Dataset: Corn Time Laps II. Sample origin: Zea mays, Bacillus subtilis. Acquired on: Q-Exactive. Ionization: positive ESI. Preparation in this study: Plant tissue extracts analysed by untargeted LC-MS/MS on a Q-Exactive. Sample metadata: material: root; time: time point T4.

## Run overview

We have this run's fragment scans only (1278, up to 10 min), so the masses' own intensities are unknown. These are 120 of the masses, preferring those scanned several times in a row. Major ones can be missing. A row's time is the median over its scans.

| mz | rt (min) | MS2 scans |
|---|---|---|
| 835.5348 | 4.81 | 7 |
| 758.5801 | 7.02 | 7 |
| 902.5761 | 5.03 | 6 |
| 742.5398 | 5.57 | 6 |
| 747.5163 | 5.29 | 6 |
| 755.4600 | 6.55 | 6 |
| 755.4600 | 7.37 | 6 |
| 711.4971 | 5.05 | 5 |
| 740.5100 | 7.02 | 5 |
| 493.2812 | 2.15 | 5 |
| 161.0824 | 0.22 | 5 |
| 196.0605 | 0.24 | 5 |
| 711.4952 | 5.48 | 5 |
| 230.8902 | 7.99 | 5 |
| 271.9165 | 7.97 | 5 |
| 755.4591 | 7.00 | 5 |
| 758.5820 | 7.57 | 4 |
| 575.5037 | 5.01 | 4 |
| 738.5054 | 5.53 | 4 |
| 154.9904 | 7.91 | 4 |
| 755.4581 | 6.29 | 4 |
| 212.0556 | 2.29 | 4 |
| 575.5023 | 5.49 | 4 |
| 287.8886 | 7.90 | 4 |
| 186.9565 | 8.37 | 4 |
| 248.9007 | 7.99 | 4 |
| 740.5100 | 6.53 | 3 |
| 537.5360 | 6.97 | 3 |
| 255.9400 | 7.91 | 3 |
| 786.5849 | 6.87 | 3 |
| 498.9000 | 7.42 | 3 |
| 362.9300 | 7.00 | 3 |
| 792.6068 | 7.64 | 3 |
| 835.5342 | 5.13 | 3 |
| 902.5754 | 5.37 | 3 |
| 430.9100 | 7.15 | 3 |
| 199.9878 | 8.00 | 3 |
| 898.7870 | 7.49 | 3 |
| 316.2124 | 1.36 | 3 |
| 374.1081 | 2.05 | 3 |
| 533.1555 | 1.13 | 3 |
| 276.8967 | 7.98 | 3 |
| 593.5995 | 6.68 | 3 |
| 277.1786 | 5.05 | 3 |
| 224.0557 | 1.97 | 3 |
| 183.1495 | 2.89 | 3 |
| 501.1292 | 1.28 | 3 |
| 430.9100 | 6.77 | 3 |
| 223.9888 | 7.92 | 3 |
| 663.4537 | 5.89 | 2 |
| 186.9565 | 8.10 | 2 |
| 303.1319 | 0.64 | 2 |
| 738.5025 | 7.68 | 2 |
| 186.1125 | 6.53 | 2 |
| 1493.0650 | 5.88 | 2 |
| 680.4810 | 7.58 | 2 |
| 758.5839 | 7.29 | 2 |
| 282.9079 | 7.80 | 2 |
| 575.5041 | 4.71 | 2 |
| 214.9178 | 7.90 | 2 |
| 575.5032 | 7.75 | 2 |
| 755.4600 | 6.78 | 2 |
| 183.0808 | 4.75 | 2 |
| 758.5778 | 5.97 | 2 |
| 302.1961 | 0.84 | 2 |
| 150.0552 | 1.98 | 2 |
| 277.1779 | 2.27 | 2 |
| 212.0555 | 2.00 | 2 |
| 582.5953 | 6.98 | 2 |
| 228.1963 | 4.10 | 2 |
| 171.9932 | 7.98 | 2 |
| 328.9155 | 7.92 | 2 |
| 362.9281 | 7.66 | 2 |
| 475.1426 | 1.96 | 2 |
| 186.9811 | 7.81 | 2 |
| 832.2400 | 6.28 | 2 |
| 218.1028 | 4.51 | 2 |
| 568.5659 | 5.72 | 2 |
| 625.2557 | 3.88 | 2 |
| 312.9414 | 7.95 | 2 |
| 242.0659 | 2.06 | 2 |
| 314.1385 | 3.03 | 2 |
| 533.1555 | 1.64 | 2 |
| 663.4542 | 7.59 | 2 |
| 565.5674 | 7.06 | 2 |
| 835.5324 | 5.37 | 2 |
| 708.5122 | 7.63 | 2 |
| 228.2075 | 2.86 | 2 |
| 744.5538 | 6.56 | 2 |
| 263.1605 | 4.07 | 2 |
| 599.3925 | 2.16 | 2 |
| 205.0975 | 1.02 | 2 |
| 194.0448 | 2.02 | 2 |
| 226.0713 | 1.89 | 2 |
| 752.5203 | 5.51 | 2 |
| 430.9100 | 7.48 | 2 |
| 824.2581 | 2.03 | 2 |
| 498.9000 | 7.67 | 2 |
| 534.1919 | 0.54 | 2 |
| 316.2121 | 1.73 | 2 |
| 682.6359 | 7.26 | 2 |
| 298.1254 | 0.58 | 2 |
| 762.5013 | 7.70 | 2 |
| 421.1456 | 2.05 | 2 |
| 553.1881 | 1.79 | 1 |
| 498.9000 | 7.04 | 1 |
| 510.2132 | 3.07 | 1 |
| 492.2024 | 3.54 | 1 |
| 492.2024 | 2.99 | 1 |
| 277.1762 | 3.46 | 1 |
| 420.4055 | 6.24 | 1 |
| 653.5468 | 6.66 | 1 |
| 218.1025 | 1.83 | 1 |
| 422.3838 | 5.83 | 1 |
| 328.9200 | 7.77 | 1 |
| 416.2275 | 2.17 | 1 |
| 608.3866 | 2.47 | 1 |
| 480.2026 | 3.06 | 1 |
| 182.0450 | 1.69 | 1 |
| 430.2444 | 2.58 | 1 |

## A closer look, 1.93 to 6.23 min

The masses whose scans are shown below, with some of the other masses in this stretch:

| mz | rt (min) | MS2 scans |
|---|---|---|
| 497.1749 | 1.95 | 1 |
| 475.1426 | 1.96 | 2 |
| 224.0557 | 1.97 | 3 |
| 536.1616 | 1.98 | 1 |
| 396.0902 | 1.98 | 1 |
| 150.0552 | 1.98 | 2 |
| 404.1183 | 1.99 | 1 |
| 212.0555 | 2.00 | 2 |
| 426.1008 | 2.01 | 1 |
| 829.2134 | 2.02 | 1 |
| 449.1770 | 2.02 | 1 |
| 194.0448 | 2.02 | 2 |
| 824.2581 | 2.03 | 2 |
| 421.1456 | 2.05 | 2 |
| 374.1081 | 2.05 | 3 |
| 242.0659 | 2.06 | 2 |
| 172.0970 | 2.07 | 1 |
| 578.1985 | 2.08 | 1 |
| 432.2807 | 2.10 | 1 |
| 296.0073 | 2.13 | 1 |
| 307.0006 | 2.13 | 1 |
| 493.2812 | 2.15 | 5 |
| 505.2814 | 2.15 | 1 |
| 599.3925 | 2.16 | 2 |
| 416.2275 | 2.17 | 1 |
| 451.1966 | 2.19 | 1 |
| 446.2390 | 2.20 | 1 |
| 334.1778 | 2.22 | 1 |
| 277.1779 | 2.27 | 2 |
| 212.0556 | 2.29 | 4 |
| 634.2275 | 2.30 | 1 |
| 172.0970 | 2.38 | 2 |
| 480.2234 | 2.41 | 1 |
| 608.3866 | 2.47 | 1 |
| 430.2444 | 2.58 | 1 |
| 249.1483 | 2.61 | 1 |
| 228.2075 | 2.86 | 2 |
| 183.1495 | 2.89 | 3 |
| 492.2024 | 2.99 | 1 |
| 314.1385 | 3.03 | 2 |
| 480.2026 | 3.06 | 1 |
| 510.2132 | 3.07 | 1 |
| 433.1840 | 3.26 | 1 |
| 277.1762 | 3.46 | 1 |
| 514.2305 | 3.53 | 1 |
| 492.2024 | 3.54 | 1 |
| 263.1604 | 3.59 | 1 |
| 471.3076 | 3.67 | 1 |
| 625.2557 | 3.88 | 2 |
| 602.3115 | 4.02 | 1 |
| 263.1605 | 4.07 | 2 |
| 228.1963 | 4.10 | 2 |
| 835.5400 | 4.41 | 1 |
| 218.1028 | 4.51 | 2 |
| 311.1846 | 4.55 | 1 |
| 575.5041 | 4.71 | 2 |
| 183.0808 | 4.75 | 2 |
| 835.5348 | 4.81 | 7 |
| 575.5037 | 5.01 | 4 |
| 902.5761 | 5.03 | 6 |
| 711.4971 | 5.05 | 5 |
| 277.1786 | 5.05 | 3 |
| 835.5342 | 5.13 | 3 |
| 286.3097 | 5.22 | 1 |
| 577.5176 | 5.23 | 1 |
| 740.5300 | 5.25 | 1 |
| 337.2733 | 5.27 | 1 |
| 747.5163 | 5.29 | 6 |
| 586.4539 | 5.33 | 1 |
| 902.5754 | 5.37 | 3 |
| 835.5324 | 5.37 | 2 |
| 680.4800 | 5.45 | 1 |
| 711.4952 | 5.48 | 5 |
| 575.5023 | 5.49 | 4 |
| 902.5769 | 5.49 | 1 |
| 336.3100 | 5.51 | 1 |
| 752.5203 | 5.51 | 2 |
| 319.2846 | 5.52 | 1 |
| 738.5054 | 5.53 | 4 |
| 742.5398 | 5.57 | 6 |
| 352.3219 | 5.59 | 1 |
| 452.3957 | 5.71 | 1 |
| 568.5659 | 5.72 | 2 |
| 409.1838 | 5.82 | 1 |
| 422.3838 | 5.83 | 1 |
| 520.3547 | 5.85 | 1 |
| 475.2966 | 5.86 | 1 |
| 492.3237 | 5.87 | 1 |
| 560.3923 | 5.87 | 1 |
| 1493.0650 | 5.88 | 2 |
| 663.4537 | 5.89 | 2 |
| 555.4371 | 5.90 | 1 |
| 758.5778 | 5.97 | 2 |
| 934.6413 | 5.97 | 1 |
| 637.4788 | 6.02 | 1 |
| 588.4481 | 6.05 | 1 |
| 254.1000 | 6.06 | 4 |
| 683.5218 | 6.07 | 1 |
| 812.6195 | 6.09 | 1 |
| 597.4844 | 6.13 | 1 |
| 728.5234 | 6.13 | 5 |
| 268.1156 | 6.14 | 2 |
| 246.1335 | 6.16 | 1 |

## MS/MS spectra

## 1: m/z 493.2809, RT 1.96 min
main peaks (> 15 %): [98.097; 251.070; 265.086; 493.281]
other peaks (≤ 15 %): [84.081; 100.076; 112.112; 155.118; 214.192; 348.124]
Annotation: Assigned product ions: 265.086 C17H13O3+, 251.070 C16H11O3+, 98.097 C6H12N+. [M+H]+ of C28H36N4O4; a weak lead is O=C1C2c3cc(ccc3OC2c2ccc(O)cc2)C2CC(O)=NCCCN1CCCCNCCCN2 or something close to it.
Candidates for C28H36N4O4 [M+H]+, with the chance of each:
0.28 O=C1C2c3cc(ccc3OC2c2ccc(O)cc2)C2CC(O)=NCCCN1CCCCNCCCN2
0.17 O=C1CC2NCCCNCCCCN(CCCN1)C(=O)C=Cc1ccc(O)c(c1)Oc1ccc2cc1
0.05 O=C1CC2NCCCCNCCCN(CCCN1)C(=O)C1c3cc2ccc3OC1c1ccc(O)cc1
0.04 O=C1CC2NCCCNCCCCN(CCCN1)C(=O)C1c3c(cccc32)OC1c1ccc(O)cc1
0.46 none of these

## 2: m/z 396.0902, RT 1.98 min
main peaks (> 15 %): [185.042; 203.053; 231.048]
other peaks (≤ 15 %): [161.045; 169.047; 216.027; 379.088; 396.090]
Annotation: Fragment formulas: 231.048 C7H12NaO7+, 203.053 C6H12NaO6+, 185.042 C6H10NaO5+. Likely DIMBOA + O-Hex, COc1ccc2c(c1)OC(OC1OC(CO)C(O)C(O)C1O)C(=O)N2O or a close isomer (C15H19NO10, [M+Na]+).

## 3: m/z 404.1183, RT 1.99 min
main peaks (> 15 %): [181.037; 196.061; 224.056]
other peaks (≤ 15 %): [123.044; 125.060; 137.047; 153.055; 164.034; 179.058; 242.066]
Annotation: Peaks explained: 224.056 C10H10NO5+, 196.061 C9H10NO4+, 153.055 C8H9O3+. [M+H]+ of C16H21NO11; a weak lead is COc1ccc2c(c1OC)OC(OC1OC(CO)C(O)C(O)C1O)C(=O)N2O or something close to it. Likely class: Organooxygen compounds.

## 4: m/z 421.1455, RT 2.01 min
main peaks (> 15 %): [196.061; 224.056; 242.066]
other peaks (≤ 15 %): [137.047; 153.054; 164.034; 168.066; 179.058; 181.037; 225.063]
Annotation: Comes out with scan 3, and the two masses fit one molecule, C16H21NO11, as [M+H]+ there and [M+NH4]+ here. Assigned ions: 224.056 C10H10NO5+, 196.061 C9H10NO4+. Likely COc1ccc2c(c1OC)OC(OC1OC(CO)C(O)C(O)C1O)C(=O)N2O or a close isomer (C16H21NO11, [M+NH4]+). Likely class: Organooxygen compounds.

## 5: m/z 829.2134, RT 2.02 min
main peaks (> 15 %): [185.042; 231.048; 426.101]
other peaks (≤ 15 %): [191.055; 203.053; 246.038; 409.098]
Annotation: Elutes with scan 4, and the two masses fit one molecule, C16H21NO11, as [M+NH4]+ there and [2M+Na]+ here. So this ion is probably C32H42N2NaO22+.

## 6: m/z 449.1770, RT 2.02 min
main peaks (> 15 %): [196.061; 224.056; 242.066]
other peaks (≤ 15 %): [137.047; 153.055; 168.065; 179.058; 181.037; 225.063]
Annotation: Fragments: 224.056 C10H10NO5+, 196.061 C9H10NO4+. C18H29N2O11+; most likely C18H25NO11 as [M+NH4]+. No structure assigned.

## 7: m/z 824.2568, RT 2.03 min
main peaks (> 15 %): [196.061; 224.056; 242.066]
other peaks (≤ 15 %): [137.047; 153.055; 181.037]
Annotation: Comes out with scan 4, and the two masses fit one molecule, C16H21NO11, as [M+NH4]+ there and [2M+NH4]+ here. So this ion is probably C32H46N3O22+.

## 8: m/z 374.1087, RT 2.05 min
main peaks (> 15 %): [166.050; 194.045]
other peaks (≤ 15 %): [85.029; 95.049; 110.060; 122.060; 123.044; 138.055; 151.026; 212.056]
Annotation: Comes out with scan 2, and the two masses fit one molecule, C15H19NO10, as [M+Na]+ there and [M+H]+ here. Neutral losses: C6H12O6 (a hexose) to 194.045. C15H19NO10, [M+H]+: DIMBOA + O-Hex or an isomer (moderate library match). COc1ccc2c(c1)OC(OC1OC(CO)C(O)C(O)C1O)C(=O)N2O

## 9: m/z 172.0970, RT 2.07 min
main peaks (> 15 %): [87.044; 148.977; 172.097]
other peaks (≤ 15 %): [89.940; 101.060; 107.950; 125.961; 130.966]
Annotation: Ion formula C8H14NO3+; adduct and structure open. This scan alone may not settle the call.

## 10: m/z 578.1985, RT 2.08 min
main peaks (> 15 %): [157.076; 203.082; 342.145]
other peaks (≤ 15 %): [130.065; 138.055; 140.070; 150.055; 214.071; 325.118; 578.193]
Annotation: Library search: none. Ranked ion formulas (unconfirmed): C26H32N3O12+, score 0.46. Fragments with one fitting formula: 157.076 C10H9N2+.

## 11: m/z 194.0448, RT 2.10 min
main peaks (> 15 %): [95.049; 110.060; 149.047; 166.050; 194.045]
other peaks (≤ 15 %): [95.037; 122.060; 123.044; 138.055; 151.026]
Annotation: Fragments: 166.050 C8H8NO3+, 110.060 C6H8NO+, 95.049 C6H7O+. Ion formula C9H8NO4+; adduct and structure open.

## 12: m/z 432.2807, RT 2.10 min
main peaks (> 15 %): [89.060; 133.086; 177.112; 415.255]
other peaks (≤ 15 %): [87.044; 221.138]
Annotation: Fragment formulas: 415.255 C18H39O10+, 177.112 C8H17O4+, 133.086 C6H13O3+, 89.060 C4H9O2+, 87.044 C4H7O2+. Likely Nonaethylene glycol, OCCOCCOCCOCCOCCOCCOCCOCCOCCO (C18H38O10, [M+NH4]+). Likely class: Organooxygen compounds.
Candidates for C18H38O10 [M+NH4]+, with the chance of each:
0.88 Nonaethylene glycol, OCCOCCOCCOCCOCCOCCOCCOCCOCCO
0.12 none of these

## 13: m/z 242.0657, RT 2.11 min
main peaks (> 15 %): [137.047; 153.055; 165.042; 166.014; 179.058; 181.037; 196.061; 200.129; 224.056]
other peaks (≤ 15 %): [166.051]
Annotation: Peaks explained: 224.056 C10H10NO5+, 196.061 C9H10NO4+, 166.014 C7H4NO4+, 153.055 C8H9O3+. Ion formula C10H12NO6+; adduct and structure open.

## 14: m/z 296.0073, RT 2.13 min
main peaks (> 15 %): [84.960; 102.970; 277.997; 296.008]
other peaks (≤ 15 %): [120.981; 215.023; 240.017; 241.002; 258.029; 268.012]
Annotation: Likely inorganic or metal-containing ion. This scan alone may not settle the call.

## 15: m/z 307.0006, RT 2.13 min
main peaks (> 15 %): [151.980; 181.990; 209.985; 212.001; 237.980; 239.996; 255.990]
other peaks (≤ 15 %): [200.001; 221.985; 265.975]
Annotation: Probably not a sample metabolite as such: iron adduct ion, FeC11H11N2O5+.

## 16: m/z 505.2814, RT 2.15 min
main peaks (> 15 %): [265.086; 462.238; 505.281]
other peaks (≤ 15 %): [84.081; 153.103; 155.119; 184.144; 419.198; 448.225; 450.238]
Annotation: Assigned product ions: 462.238 C27H32N3O4+, 265.086 C17H13O3+. Ion formula probably C29H37N4O4+.

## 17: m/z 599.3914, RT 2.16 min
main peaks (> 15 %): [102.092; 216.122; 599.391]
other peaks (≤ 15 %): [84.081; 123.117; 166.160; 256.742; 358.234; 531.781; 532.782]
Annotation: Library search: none. Ranked ion formulas (unconfirmed): C31H55N2O9+, score 0.25. Fragments with one fitting formula: 123.117 C9H15+, 102.092 C5H12NO+, 84.081 C5H10N+.

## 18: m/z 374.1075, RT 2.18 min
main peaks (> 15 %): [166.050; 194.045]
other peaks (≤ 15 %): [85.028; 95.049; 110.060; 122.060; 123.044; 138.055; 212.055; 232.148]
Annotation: Comes out with scan 2, and together they fit one molecule, C15H19NO10, as [M+Na]+ there and [M+H]+ here. Assigned ions: 194.045 C9H8NO4+, 166.050 C8H8NO3+, 110.060 C6H8NO+. C15H19NO10, [M+H]+: DIMBOA + O-Hex or an isomer (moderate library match). COc1ccc2c(c1)OC(OC1OC(CO)C(O)C(O)C1O)C(=O)N2O

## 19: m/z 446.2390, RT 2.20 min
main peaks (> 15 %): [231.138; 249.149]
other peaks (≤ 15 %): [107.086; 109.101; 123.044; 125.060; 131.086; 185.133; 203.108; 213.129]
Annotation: Assigned ions: 249.149 C15H21O3+, 231.138 C15H19O2+, 109.101 C8H13+. C21H36NO9+; most likely C21H32O9 as [M+NH4]+. No structure assigned.

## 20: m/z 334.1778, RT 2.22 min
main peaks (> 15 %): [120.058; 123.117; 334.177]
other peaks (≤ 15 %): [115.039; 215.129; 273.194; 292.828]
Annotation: Peaks explained: 123.117 C9H15+, 120.058 C5H11ClN+. C16H29ClNO4+; most likely C16H28ClNO4 as [M+H]+. No structure assigned.
Candidates for C16H28ClNO4 [M+H]+, with the chance of each:
0.14 CC1(C)CC(OC(=O)CCCC(=O)O)CC(C)(C)N1CCCl (in silico)
0.86 none of these

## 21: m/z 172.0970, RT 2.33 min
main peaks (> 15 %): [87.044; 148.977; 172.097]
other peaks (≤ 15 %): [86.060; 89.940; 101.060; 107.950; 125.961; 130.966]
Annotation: Ion formula C8H14NO3+; adduct and structure open. Possibly formed in the source.

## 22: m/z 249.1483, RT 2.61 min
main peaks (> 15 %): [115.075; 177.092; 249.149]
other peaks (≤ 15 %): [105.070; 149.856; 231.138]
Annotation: Fragment formulas: 177.092 C11H13O2+, 115.075 C6H11O2+. Ion formula C15H21O3+; adduct and structure open.

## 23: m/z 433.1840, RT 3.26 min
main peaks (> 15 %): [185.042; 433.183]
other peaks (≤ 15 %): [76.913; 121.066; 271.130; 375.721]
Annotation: Assigned product ions: 271.130 C15H20NaO3+, 185.042 C6H10NaO5+. Ion formula C21H30NaO8+; adduct and structure open.
Candidates for C21H30O8 [M+Na]+, with the chance of each:
0.35 CC(C(=O)OC1OC(CO)C(O)C(O)C1O)=C1CC2(C)C(=CC1=O)CCCC2C
0.14 C=C(C(=O)OC1OC(CO)C(O)C(O)C1O)C1CCC2(C)CCC(=O)C(C)=C2C1
0.11 C=C(C(=O)OC1OC(CO)C(O)C(O)C1O)C1CCC(=C)C2CC(O)C(=C)C2C1
0.40 none of these

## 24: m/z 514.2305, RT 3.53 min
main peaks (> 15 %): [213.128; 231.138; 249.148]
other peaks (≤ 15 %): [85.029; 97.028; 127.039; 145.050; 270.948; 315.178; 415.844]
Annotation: Assigned ions: 249.148 C15H21O3+, 231.138 C15H19O2+, 213.128 C15H17O+, 85.029 C4H5O2+. C24H36NO11+; most likely C24H32O11 as [M+NH4]+. No structure assigned.

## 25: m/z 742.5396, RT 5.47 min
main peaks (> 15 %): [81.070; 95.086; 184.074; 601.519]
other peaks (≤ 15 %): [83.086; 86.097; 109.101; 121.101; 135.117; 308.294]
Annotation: Peaks explained: 601.519 C39H69O4+, 308.294 C20H38NO+, 184.074 C5H15NO4P+, 109.101 C8H13+, 95.086 C7H11+, 81.070 C6H9+. Ion formula C41H77NO8P+; adduct and structure open. Likely class: Glycerophospholipids.

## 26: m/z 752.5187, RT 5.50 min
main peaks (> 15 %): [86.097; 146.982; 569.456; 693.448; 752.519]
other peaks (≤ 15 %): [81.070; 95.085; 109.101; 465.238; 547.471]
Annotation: Peaks explained: 693.448 C37H67NaO8P+, 146.982 C2H5NaO4P+, 95.085 C7H11+, 86.097 C5H12N+, 81.070 C6H9+. C40H76NNaO8P+; most likely C40H76NO8P as [M+Na]+. No structure assigned.

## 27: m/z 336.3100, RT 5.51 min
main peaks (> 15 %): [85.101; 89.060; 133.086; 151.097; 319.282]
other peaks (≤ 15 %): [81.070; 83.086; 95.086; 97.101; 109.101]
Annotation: Likely Triethylene Glycol Monododecyl Ether, CCCCCCCCCCCCOCCOCCOCCO or a close isomer (C18H38O4, [M+NH4]+).

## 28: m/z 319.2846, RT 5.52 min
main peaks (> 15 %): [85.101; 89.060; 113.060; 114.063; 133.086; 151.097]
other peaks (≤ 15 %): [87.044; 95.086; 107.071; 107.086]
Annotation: Comes out with scan 27, and together they fit one molecule, C18H38O4, as [M+NH4]+ there and [M+H]+ here. So this ion is probably C18H39O4+.

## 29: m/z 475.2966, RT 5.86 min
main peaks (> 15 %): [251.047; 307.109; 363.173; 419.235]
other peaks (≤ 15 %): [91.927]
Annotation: Assigned ions: 363.173 C20H28O4P+, 307.109 C16H20O4P+, 251.047 C12H12O4P+. Tentatively bis(2,4-ditert-butylphenyl) hydrogen phosphate, CC(C)(C)c1ccc(OP(=O)(O)Oc2ccc(C(C)(C)C)cc2C(C)(C)C)c(C(C)(C)C)c1 (C28H43O4P, [M+H]+). Likely class: Organic phosphoric acids and derivatives.
Candidates for C28H43O4P [M+H]+, with the chance of each:
0.59 bis(2,4-ditert-butylphenyl) hydrogen phosphate, CC(C)(C)c1ccc(OP(=O)(O)Oc2ccc(C(C)(C)C)cc2C(C)(C)C)c(C(C)(C)C)c1
0.41 none of these

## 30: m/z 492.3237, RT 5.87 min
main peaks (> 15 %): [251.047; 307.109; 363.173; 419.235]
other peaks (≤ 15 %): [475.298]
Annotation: Appears at about the same time as scan 29, and the two masses fit one molecule, C28H43O4P, as [M+H]+ there and [M+NH4]+ here. Assigned product ions: 475.298 C28H44O4P+, 419.235 C24H36O4P+, 363.173 C20H28O4P+, 307.109 C16H20O4P+, 251.047 C12H12O4P+. Tentatively bis(2,4-ditert-butylphenyl) hydrogen phosphate, CC(C)(C)c1ccc(OP(=O)(O)Oc2ccc(C(C)(C)C)cc2C(C)(C)C)c(C(C)(C)C)c1 (C28H43O4P, [M+NH4]+). Likely class: Organic phosphoric acids and derivatives.
Candidates for C28H43O4P [M+NH4]+, with the chance of each:
0.64 bis(2,4-ditert-butylphenyl) hydrogen phosphate, CC(C)(C)c1ccc(OP(=O)(O)Oc2ccc(C(C)(C)C)cc2C(C)(C)C)c(C(C)(C)C)c1
0.04 bis(2,6-ditert-butylphenyl) hydrogen phosphate, CC(C)(C)c1cccc(C(C)(C)C)c1OP(=O)(O)Oc1c(C(C)(C)C)cccc1C(C)(C)C
0.03 bis(3,5-ditert-butylphenyl) hydrogen phosphate, CC(C)(C)c1cc(OP(=O)(O)Oc2cc(C(C)(C)C)cc(C(C)(C)C)c2)cc(C(C)(C)C)c1
0.29 none of these

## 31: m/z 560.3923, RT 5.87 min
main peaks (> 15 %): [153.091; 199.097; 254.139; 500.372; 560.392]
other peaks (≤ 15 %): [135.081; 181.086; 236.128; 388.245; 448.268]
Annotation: C31H55NNaO6+; most likely C31H55NO6 as [M+Na]+. No structure assigned. This ion alone may not settle the call.

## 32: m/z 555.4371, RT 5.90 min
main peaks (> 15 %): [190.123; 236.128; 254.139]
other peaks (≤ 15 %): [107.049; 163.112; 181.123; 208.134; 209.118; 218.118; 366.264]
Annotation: Appears at about the same time as scan 31, and together they fit one molecule, C31H55NO6, as [M+Na]+ there and [M+NH4]+ here. So this ion is probably C31H59N2O6+.

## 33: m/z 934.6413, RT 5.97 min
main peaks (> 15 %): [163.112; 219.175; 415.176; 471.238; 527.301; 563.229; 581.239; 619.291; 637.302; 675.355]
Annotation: Fragment formulas: 471.238 C27H35O7+, 415.176 C23H27O7+. Likely CC(C)(C)c1cc(CCC(=O)OCC(CO)(COC(=O)CCc2cc(C(C)(C)C)c(O)c(C(C)(C)C)c2)COC(=O)CCc2cc(C(C)(C)C)c(O)c(C(C)(C)C)c2)cc(C(C)(C)C)c1O (C56H84O10, [M+NH4]+).
Candidates for C56H84O10 [M+NH4]+, with the chance of each:
0.75 CC(C)(C)c1cc(CCC(=O)OCC(CO)(COC(=O)CCc2cc(C(C)(C)C)c(O)c(C(C)(C)C)c2)COC(=O)CCc2cc(C(C)(C)C)c(O)c(C(C)(C)C)c2)cc(C(C)(C)C)c1O
0.25 none of these

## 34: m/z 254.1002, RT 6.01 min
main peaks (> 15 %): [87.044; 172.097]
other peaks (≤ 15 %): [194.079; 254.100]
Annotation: Assigned product ions: 194.079 C8H13NNaO3+, 172.097 C8H14NO3+, 87.044 C4H7O2+. Tentatively 2-[acetyl(2-acetyloxyethyl)amino]ethyl acetate, CC(=O)OCCN(CCOC(C)=O)C(C)=O (C10H17NO5, [M+Na]+). Likely class: Carboxylic acids and derivatives.
Candidates for C10H17NO5 [M+Na]+, with the chance of each:
0.65 2-[acetyl(2-acetyloxyethyl)amino]ethyl acetate, CC(=O)OCCN(CCOC(C)=O)C(C)=O
0.35 none of these

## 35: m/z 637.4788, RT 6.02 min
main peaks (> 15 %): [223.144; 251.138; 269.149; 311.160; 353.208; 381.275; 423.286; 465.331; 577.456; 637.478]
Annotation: C36H65N2O7+; most likely C36H64N2O7 as [M+H]+. No structure assigned. This ion alone may not settle the call.

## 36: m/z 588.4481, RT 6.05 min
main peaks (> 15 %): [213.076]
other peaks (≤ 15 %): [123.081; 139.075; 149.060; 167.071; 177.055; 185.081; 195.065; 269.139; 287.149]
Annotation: Assigned ions: 269.139 C14H21O5+, 213.076 C10H13O5+, 195.065 C10H11O4+, 185.081 C9H13O4+, 167.071 C9H11O3+, 149.060 C9H9O2+. C32H62NO8+; most likely C32H58O8 as [M+NH4]+. No structure assigned. Likely class: Carboxylic acids and derivatives.
Candidates for C32H58O8 [M+NH4]+, with the chance of each:
0.27 tris(2-ethylhexyl) 2-acetyloxypropane-1,2,3-tricarboxylate, CCCCC(CC)COC(=O)CC(CC(=O)OCC(CC)CCCC)(OC(C)=O)C(=O)OCC(CC)CCCC
0.73 none of these

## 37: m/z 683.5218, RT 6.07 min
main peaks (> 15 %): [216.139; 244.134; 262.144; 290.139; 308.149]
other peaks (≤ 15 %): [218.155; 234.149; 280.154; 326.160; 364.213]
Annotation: Assigned ions: 308.149 C16H22NO5+, 290.139 C16H20NO4+, 262.144 C15H20NO3+. Ion formula probably C38H71N2O8+.

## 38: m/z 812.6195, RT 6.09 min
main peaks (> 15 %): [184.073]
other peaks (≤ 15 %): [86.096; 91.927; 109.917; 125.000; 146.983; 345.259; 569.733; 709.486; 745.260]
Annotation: Lipid PC 38:3 (C46H86NO8P, [M+H]+); chains and positions are not fixed.

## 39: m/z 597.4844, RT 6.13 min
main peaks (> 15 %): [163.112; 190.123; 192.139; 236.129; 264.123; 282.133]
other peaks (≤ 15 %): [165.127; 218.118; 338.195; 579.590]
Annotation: Ion formula probably C34H65N2O6+. This ion alone may not settle the call.

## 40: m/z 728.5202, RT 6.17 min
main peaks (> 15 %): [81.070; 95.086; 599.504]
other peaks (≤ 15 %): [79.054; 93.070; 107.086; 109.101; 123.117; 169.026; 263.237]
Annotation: Fragment formulas: 599.504 C39H67O4+, 95.086 C7H11+, 81.070 C6H9+. Likely CCCCCC=CCC=CCCCCCCCC(=O)OCC(COP(=O)(O)OC)OC(=O)CCCCCCCC=CCC=CCCCCC or a close isomer (C40H71O8P, [M+NH4]+). Likely class: Glycerophospholipids.

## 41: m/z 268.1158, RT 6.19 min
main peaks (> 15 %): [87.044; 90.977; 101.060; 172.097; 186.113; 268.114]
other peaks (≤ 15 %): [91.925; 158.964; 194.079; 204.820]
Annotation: C11H19NNaO5+; most likely C11H19NO5 as [M+Na]+. No structure assigned. Likely class: Carboxylic acids and derivatives. This ion alone may not settle the call.

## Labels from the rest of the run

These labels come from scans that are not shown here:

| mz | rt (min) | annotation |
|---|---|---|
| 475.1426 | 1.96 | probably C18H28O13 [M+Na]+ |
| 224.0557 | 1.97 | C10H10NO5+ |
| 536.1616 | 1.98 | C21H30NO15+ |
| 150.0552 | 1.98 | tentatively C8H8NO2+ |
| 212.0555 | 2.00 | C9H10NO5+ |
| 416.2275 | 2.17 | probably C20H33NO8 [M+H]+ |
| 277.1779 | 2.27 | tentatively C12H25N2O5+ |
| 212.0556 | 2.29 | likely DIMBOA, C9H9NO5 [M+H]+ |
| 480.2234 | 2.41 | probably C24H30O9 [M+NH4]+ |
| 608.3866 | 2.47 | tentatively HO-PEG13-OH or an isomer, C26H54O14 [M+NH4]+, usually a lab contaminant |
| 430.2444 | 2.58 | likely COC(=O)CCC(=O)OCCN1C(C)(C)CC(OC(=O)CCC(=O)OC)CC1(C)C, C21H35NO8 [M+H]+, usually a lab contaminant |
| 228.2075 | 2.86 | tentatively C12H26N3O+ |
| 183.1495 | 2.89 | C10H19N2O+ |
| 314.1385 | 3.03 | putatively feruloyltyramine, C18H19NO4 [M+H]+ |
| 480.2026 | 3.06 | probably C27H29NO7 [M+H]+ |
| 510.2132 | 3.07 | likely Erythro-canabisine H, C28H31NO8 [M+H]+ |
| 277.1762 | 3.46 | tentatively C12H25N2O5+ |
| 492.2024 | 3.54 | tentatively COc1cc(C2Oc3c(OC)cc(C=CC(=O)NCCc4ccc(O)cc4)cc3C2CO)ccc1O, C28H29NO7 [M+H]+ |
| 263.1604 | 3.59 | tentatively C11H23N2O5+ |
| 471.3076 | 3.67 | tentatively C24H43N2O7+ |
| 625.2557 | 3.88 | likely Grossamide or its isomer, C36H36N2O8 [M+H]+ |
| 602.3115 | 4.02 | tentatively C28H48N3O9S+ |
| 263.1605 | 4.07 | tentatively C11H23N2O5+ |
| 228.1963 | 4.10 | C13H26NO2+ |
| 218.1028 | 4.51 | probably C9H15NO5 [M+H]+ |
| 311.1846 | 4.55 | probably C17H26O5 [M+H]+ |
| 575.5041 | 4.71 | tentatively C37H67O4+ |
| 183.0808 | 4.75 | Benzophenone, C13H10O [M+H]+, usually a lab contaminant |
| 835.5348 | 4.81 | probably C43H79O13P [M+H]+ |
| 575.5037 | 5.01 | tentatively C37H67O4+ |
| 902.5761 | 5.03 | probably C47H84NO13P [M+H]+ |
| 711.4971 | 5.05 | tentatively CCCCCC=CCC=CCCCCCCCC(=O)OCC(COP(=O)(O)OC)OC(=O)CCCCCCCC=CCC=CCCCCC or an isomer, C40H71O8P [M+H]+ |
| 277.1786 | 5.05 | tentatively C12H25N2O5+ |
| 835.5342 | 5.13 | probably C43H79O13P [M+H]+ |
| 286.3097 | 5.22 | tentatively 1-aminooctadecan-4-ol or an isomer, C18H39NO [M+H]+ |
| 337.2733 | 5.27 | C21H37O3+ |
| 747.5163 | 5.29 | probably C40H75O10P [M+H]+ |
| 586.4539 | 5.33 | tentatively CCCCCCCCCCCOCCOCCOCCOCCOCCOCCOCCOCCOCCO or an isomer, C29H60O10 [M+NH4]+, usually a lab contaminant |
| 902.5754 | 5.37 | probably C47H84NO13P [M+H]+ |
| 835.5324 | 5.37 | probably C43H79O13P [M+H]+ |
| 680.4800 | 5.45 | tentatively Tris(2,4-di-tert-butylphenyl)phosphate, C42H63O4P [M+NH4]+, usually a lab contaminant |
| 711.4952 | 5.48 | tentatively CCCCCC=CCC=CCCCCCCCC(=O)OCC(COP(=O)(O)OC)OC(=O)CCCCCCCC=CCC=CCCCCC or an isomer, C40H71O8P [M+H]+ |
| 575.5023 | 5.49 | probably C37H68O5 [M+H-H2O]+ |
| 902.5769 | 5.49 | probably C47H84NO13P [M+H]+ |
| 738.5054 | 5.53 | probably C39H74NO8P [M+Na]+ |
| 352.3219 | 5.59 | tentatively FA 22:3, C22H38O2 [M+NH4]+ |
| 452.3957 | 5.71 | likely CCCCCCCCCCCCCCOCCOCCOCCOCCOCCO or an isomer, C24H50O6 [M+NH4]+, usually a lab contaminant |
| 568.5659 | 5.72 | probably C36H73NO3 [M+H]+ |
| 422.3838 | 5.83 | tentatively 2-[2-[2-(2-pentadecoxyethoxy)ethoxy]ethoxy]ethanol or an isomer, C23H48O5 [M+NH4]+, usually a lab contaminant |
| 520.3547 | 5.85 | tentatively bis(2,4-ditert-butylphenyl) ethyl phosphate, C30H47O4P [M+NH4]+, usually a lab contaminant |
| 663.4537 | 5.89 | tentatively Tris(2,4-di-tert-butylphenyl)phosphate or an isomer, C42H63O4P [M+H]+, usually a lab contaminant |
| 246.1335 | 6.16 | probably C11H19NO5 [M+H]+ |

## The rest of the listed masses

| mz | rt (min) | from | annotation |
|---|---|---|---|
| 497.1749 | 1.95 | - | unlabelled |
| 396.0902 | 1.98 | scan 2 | likely DIMBOA + O-Hex or an isomer, C15H19NO10 [M+Na]+ |
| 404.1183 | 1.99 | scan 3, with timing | probably [M+H]+ of the molecule that gives 421.1456 (C16H21NO11) |
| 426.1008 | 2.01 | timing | probably [M+Na]+ of the molecule that gives 421.1456 (C16H21NO11) |
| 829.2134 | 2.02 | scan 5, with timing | probably [2M+Na]+ of the molecule that gives 421.1456 (C16H21NO11) |
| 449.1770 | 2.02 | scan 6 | probably C18H25NO11 [M+NH4]+ |
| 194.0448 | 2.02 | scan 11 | C9H8NO4+ |
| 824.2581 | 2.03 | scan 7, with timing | probably [2M+NH4]+ of the molecule that gives 421.1456 (C16H21NO11) |
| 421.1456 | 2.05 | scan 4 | likely COc1ccc2c(c1OC)OC(OC1OC(CO)C(O)C(O)C1O)C(=O)N2O or an isomer, C16H21NO11 [M+NH4]+ |
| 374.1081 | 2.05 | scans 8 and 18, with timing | probably [M+H]+ of the molecule that gives 396.0902 (likely DIMBOA + O-Hex or an isomer) |
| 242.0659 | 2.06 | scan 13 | C10H12NO6+ |
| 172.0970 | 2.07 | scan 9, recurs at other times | probably C8H14NO3+ (perhaps background, or a peak's tail) |
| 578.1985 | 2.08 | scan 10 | unlabelled |
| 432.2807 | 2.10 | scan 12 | likely Nonaethylene glycol, C18H38O10 [M+NH4]+, usually a lab contaminant |
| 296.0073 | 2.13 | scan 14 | probably an inorganic or metal-containing ion |
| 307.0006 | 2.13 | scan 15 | probably an iron adduct ion |
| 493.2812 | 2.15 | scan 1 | tentatively O=C1C2c3cc(ccc3OC2c2ccc(O)cc2)C2CC(O)=NCCCN1CCCCNCCCN2 or an isomer, C28H36N4O4 [M+H]+ |
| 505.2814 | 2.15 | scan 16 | tentatively C29H37N4O4+ |
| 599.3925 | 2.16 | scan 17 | unlabelled |
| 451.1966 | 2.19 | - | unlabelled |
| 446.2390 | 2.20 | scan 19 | probably C21H32O9 [M+NH4]+ |
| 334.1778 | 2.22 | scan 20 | probably C16H28ClNO4 [M+H]+ |
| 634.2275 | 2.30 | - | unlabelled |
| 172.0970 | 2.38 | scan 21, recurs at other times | probably C8H14NO3+ (perhaps background, or a peak's tail) |
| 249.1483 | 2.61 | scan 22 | C15H21O3+ |
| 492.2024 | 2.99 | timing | probably [M+H-H2O]+ of the molecule that gives 510.2132 (likely Erythro-canabisine H) |
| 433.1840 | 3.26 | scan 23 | C21H30NaO8+ |
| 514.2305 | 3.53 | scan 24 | probably C24H32O11 [M+NH4]+ |
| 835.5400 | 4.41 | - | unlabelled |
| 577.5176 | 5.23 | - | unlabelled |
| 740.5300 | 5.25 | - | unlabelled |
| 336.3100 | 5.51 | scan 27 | likely Triethylene Glycol Monododecyl Ether or an isomer, C18H38O4 [M+NH4]+, usually a lab contaminant |
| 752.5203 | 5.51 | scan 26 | probably C40H76NO8P [M+Na]+ |
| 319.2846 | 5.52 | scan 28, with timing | probably [M+H]+ of the molecule that gives 336.3100 (likely Triethylene Glycol Monododecyl Ether or an isomer), usually a lab contaminant |
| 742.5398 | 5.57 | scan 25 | C41H77NO8P+ |
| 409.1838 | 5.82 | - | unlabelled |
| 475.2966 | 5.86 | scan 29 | tentatively bis(2,4-ditert-butylphenyl) hydrogen phosphate, C28H43O4P [M+H]+, usually a lab contaminant |
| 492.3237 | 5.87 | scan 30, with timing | probably [M+NH4]+ of the molecule that gives 475.2966 (C28H43O4P), usually a lab contaminant |
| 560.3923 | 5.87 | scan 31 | probably C31H55NO6 [M+Na]+ |
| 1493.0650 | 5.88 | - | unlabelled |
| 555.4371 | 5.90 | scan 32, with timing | probably [M+NH4]+ of the molecule that gives 560.3923 (C31H55NO6) |
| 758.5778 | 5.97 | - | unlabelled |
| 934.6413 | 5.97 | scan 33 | likely CC(C)(C)c1cc(CCC(=O)OCC(CO)(COC(=O)CCc2cc(C(C)(C)C)c(O)c(C(C)(C)C)c2)COC(=O)CCc2cc(C(C)(C)C)c(O)c(C(C)(C)C)c2)cc(C(C)(C)C)c1O, C56H84O10 [M+NH4]+, usually a lab contaminant |
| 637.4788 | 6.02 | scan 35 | probably C36H64N2O7 [M+H]+ |
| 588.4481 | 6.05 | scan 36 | probably C32H58O8 [M+NH4]+ |
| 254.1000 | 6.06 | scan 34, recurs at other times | tentatively 2-[acetyl(2-acetyloxyethyl)amino]ethyl acetate, C10H17NO5 [M+Na]+, usually a lab contaminant (perhaps background, or a peak's tail) |
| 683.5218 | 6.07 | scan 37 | tentatively C38H71N2O8+ |
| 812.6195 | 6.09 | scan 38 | PC 38:3, C46H86NO8P [M+H]+ |
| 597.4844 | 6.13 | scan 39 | tentatively C34H65N2O6+ |
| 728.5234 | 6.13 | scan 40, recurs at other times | likely CCCCCC=CCC=CCCCCCCCC(=O)OCC(COP(=O)(O)OC)OC(=O)CCCCCCCC=CCC=CCCCCC or an isomer, C40H71O8P [M+NH4]+ (perhaps background, or a peak's tail) |
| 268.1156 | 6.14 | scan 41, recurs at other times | probably C11H19NO5 [M+Na]+ (perhaps background, or a peak's tail) |

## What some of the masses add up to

- At 1.98 min, 2 masses probably come from one molecule, likely DIMBOA + O-Hex or an isomer (C15H19NO10): 396.0902 [M+Na]+ and 374.1081 [M+H]+.
- At 2.05 min, 5 masses probably come from one molecule, likely COc1ccc2c(c1OC)OC(OC1OC(CO)C(O)C(O)C1O)C(=O)N2O or an isomer (C16H21NO11): 421.1456 [M+NH4]+, 404.1183 [M+H]+, 426.1008 [M+Na]+, 829.2134 [2M+Na]+ and 824.2581 [2M+NH4]+.
- At 3.07 min, 2 masses probably come from one molecule, likely Erythro-canabisine H (C28H31NO8): 510.2132 [M+H]+ and 492.2024 [M+H-H2O]+.
- At 5.51 min, 2 masses probably come from one molecule, likely Triethylene Glycol Monododecyl Ether or an isomer (C18H38O4), usually a lab contaminant: 336.3100 [M+NH4]+ and 319.2846 [M+H]+.
- At 5.86 min, 2 masses probably come from one molecule, tentatively bis(2,4-ditert-butylphenyl) hydrogen phosphate (C28H43O4P), usually a lab contaminant: 475.2966 [M+H]+ and 492.3237 [M+NH4]+.
- At 5.87 min, 2 masses probably come from one molecule, C31H55NO6: 560.3923 [M+Na]+ and 555.4371 [M+NH4]+.